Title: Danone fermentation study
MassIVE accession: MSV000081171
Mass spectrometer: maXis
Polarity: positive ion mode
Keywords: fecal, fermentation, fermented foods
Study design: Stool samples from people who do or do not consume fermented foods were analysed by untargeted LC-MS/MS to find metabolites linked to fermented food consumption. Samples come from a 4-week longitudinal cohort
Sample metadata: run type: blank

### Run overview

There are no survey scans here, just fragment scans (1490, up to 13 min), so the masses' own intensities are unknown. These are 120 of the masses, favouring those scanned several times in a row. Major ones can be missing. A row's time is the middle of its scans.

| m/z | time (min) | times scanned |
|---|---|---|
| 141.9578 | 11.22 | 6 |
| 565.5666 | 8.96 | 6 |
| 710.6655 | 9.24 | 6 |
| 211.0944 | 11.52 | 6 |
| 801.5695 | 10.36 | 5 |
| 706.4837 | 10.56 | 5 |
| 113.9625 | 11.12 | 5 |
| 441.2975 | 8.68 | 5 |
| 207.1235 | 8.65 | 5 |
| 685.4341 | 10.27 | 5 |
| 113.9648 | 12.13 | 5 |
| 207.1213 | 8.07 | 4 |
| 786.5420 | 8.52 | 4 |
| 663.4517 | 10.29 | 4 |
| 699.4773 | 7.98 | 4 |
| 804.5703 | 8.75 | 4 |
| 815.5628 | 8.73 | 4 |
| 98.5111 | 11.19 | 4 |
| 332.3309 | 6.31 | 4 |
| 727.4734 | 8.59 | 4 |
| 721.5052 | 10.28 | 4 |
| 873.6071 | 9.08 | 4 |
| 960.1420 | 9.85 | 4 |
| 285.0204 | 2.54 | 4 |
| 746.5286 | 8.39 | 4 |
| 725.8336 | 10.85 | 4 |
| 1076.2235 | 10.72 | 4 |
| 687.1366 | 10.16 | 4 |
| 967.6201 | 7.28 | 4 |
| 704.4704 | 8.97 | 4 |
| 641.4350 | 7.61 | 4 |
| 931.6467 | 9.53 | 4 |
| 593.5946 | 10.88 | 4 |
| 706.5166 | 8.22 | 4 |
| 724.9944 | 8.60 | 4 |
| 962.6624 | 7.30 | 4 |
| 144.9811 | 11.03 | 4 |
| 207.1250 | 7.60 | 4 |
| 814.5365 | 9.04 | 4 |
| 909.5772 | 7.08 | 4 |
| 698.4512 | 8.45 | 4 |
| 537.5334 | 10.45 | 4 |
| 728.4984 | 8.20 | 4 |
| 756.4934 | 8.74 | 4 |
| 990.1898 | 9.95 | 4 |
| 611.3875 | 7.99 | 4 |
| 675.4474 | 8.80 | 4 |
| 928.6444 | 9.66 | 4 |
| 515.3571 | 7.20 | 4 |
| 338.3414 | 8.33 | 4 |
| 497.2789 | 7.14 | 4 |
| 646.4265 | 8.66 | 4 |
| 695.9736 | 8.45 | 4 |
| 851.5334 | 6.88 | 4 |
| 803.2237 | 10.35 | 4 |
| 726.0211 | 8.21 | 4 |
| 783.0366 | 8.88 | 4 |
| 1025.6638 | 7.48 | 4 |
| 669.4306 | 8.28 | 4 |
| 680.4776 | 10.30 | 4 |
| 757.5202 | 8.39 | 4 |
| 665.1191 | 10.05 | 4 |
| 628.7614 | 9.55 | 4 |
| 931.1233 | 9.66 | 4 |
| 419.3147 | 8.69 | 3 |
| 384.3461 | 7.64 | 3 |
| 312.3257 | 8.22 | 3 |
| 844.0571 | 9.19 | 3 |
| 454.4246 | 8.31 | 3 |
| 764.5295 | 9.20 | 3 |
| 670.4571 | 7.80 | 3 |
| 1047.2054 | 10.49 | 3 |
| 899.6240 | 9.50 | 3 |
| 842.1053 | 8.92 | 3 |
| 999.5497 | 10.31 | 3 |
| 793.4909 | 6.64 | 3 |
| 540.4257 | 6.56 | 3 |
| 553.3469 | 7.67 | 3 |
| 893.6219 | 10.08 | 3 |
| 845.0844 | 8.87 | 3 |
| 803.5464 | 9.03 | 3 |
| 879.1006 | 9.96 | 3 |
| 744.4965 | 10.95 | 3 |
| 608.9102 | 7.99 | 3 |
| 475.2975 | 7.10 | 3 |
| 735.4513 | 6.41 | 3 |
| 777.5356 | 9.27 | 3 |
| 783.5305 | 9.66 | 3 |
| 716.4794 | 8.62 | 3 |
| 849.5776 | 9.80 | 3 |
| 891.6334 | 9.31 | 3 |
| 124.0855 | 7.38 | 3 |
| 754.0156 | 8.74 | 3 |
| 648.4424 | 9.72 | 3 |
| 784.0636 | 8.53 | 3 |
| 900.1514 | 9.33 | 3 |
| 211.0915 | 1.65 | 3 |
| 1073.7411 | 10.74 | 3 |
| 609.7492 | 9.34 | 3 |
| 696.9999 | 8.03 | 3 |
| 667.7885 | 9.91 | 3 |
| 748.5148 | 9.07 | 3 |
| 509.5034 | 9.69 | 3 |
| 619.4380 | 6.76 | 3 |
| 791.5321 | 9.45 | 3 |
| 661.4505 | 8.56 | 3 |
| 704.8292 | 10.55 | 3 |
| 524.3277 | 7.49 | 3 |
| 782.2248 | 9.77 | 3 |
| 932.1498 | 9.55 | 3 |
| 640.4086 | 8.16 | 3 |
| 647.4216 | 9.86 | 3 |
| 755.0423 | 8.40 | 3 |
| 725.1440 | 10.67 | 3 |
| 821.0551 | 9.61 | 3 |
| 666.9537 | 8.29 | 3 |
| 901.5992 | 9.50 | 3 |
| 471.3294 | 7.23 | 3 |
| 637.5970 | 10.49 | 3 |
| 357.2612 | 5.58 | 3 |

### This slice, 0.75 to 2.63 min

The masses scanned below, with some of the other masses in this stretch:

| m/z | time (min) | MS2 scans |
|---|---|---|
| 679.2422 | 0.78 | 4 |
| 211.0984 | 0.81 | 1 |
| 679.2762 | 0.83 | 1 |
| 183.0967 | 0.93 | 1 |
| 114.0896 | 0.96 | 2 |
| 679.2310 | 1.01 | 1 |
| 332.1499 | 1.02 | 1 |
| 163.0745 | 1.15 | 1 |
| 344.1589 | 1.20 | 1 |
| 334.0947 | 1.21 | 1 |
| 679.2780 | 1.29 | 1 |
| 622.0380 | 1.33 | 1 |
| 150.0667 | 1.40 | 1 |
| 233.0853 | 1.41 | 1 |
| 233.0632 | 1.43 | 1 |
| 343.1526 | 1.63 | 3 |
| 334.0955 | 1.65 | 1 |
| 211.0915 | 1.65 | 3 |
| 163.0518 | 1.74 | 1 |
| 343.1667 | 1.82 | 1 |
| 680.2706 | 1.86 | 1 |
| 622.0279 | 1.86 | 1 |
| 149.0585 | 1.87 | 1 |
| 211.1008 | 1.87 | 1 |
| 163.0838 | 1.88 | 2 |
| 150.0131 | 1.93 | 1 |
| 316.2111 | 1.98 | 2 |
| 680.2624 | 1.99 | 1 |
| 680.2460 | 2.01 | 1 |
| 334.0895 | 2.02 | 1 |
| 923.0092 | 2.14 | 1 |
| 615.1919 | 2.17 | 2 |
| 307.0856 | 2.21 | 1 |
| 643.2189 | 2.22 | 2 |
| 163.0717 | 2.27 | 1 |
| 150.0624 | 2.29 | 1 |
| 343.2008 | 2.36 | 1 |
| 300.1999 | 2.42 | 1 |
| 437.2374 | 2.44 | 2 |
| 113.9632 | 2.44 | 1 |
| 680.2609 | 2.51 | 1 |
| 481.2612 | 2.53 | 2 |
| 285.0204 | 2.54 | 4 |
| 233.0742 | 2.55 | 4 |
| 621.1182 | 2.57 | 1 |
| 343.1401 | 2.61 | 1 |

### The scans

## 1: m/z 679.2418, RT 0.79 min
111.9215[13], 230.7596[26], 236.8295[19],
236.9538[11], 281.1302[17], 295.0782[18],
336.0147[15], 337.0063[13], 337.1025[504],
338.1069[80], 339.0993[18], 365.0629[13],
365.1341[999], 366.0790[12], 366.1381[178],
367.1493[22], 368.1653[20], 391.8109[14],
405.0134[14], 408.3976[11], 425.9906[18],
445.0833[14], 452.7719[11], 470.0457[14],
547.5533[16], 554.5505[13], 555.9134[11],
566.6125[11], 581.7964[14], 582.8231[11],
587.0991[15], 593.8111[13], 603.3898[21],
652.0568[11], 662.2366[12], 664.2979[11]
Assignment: Candidate ion formulas, none certain: C27H44NaO18+, score 0.10. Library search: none.

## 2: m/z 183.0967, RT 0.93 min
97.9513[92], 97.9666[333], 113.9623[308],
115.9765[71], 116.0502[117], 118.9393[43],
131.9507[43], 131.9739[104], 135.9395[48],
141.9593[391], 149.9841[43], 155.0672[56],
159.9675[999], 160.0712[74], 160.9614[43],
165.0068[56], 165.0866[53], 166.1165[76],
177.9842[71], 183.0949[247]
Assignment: Reads as inorganic or metal-containing ion.

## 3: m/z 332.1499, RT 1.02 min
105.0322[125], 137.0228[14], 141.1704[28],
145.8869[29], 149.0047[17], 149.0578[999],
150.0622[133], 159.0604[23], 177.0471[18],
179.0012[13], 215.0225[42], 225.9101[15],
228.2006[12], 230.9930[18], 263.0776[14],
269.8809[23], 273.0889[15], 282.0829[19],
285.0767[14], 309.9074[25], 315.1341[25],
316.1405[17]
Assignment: Tentative composition C18H22NO5+. A better scan would help confirm this. Much of the strong signal is not assigned to this ion.

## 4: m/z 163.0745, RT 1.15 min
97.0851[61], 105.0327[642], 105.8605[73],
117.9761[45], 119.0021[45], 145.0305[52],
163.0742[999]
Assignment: Tentative composition C10H11O2+. A better scan would help confirm this.
Annotated peaks: 163.0742 = precursor; 105.0327 = C7H5O+ loss of C3H6O

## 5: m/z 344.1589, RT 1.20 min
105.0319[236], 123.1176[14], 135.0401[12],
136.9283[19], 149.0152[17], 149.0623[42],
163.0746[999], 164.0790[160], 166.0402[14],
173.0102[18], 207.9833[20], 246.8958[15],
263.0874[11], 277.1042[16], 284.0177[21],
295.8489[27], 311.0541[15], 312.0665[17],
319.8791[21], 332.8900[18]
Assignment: Tentative composition C20H23O5+. What was isolated is the M+1 isotope of that ion.

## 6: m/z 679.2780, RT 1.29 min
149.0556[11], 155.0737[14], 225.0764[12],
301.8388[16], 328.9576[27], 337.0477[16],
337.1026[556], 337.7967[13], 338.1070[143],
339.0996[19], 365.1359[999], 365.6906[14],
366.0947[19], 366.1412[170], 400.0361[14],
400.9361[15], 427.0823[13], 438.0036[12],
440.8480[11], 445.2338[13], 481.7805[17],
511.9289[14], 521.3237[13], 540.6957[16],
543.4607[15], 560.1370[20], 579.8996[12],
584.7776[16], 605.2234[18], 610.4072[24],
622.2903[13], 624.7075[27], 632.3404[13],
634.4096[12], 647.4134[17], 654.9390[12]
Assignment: Candidate ion formulas, none certain: C30H47O17+, score 0.12. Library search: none.

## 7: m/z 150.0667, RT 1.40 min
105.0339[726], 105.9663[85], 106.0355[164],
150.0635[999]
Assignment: The ion is C7H8N3O+. A better scan would help confirm this.

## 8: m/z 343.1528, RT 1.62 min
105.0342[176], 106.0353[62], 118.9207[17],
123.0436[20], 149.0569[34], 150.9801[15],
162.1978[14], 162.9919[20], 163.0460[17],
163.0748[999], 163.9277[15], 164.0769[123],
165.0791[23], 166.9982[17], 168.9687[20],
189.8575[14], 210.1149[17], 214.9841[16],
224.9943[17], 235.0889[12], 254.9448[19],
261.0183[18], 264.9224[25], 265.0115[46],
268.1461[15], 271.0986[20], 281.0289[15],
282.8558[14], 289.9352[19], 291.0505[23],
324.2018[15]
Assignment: Tentatively Di(propylene glycol) dibenzoate, CC(COCC(C)OC(=O)c1ccccc1)OC(=O)c1ccccc1 or a related isomer (C20H22O5, [M+H]+). A better scan would help confirm this.
Ranked candidates for C20H22O5 [M+H]+: Di(propylene glycol) dibenzoate, CC(COCC(C)OC(=O)c1ccccc1)OC(=O)c1ccccc1 40%; 2-(2-benzoyloxypropoxy)propyl benzoate, CC(COC(=O)c1ccccc1)OCC(C)OC(=O)c1ccccc1 7%; 3-(3-benzoyloxypropoxy)propyl benzoate, O=C(OCCCOCCCOC(=O)c1ccccc1)c1ccccc1 6%; none of these 47%
Annotated peaks: 163.0748 = C10H11O2+; 105.0342 = C7H5O+

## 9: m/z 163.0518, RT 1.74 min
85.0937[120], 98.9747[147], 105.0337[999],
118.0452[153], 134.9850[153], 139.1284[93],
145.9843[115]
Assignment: Tentative composition C11H8Na+. This ion alone may not settle the call.

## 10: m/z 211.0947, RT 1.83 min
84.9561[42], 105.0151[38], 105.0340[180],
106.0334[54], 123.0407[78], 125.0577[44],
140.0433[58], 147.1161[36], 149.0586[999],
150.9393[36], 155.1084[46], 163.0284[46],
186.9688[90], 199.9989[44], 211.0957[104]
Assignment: Tentative composition C9H16NaO4+. A better scan would help confirm this.

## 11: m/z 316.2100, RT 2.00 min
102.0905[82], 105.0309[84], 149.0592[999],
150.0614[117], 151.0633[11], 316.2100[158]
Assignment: Tentative composition C16H30NO5+. A better scan would help confirm this.
Annotated peaks: 316.2100 = precursor; 149.0592 = C9H9O2+; 102.0905 = C5H12NO+

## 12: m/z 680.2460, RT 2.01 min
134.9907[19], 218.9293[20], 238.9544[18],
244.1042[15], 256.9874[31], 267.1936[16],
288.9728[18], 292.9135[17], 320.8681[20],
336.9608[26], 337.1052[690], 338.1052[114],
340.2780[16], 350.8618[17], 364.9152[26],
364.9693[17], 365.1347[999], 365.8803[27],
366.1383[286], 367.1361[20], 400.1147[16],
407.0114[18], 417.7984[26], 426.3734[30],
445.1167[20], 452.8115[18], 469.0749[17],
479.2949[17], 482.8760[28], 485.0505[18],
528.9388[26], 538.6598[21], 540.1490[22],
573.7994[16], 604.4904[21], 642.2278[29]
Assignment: Tentative composition C35H35N8O5S+. What was isolated is the M+1 isotope of that ion.

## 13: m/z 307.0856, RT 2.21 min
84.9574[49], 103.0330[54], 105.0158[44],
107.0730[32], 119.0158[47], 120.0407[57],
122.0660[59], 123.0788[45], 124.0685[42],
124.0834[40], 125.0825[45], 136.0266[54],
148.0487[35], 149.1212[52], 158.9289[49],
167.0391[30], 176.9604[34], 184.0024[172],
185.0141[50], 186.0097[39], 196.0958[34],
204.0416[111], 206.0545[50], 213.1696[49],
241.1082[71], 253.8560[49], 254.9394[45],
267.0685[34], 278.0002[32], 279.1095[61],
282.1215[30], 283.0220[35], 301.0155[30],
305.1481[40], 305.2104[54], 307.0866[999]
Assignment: Tentative composition C13H15N4O3S+.

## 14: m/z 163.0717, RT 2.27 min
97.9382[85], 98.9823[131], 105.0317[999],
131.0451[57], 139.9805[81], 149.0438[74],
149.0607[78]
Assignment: No confident formula. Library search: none.

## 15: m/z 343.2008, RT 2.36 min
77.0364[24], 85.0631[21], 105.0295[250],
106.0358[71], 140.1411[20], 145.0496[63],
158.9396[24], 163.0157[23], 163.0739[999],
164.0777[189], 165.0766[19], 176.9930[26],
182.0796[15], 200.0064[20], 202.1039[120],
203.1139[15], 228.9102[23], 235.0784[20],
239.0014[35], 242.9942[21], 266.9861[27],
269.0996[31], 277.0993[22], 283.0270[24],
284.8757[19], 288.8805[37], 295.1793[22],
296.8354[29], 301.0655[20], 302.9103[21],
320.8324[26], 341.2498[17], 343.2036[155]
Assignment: Tentative composition C20H27N2O3+. A better scan would help confirm this.

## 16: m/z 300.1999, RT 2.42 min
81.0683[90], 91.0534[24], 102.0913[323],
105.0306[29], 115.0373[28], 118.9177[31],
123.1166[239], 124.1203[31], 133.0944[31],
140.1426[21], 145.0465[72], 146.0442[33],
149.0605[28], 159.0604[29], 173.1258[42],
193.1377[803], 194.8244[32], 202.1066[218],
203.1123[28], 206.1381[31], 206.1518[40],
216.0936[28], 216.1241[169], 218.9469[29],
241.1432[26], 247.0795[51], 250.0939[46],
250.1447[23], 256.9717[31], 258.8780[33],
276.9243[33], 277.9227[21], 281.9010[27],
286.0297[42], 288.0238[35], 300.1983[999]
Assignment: Small ions: 123.1166 C9H15+, 102.0913 C5H12NO+. No confident formula. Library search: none.

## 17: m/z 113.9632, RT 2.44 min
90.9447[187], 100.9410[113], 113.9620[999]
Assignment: Reads as inorganic or metal-containing ion. A better scan would help confirm this.

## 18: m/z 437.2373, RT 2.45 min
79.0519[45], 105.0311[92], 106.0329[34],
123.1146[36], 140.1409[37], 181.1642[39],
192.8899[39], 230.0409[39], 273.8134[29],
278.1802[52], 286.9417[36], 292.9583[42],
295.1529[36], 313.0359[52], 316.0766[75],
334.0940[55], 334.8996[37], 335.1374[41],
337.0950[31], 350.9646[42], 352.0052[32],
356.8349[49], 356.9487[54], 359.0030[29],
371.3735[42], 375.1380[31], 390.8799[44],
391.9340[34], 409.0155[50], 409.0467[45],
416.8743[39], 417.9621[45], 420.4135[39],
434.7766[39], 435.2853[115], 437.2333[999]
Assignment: Tentative composition C18H38NaO10+. This ion alone may not settle the call.

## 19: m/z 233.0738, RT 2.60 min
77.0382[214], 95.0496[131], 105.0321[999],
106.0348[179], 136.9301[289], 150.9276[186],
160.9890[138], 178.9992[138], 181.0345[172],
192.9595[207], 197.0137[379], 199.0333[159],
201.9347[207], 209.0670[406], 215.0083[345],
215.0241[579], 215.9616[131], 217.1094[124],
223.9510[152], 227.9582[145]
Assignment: Small ions: 95.0496 C6H7O+, 77.0382 C6H5+. No confident formula. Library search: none.

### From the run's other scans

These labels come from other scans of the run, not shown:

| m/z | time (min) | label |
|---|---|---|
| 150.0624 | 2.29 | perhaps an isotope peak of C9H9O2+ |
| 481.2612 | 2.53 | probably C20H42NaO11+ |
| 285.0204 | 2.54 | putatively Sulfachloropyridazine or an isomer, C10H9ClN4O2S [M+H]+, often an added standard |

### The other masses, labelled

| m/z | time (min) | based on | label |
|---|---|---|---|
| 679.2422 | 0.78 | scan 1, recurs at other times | unassigned (perhaps background, or a peak's tail) |
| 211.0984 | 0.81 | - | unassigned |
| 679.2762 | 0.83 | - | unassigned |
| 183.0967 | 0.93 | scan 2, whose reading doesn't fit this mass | unassigned |
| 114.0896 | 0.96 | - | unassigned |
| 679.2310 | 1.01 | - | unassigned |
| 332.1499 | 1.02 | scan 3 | tentatively C18H22NO5+ (the spectrum may be mixed) |
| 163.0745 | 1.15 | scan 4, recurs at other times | tentatively C10H11O2+ (perhaps background, or a peak's tail) |
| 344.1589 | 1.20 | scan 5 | perhaps an isotope peak of C20H23O5+ |
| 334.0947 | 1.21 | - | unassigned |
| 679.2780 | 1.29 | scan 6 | unassigned |
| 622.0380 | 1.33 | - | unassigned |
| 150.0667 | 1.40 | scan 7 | probably C7H8N3O+ |
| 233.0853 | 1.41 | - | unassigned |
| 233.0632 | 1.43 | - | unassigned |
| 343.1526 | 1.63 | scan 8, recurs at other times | tentatively Di(propylene glycol) dibenzoate or an isomer, C20H22O5 [M+H]+, usually a lab contaminant (perhaps background, or a peak's tail) |
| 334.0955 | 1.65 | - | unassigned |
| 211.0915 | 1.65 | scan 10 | tentatively C9H16NaO4+ |
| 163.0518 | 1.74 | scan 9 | tentatively C11H8Na+ |
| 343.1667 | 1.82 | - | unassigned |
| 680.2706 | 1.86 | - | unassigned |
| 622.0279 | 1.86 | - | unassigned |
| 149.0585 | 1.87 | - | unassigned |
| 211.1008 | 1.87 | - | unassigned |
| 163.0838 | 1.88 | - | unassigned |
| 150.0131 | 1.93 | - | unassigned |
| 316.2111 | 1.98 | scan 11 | tentatively C16H30NO5+ |
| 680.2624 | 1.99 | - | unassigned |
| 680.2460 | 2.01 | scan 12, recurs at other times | perhaps an isotope peak of C35H35N8O5S+ (perhaps background, or a peak's tail) |
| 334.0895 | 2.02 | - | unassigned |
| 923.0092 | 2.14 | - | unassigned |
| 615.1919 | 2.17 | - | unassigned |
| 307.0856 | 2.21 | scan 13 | tentatively C13H15N4O3S+ |
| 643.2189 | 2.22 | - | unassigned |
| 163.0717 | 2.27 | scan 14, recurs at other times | unassigned (perhaps background, or a peak's tail) |
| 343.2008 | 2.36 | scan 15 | tentatively C20H27N2O3+ |
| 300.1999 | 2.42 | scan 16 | unassigned |
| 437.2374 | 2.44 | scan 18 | tentatively C18H38NaO10+ |
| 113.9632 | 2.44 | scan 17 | probably an inorganic or metal-containing ion |
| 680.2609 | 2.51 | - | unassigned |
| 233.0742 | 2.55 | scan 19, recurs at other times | unassigned (perhaps background, or a peak's tail) |
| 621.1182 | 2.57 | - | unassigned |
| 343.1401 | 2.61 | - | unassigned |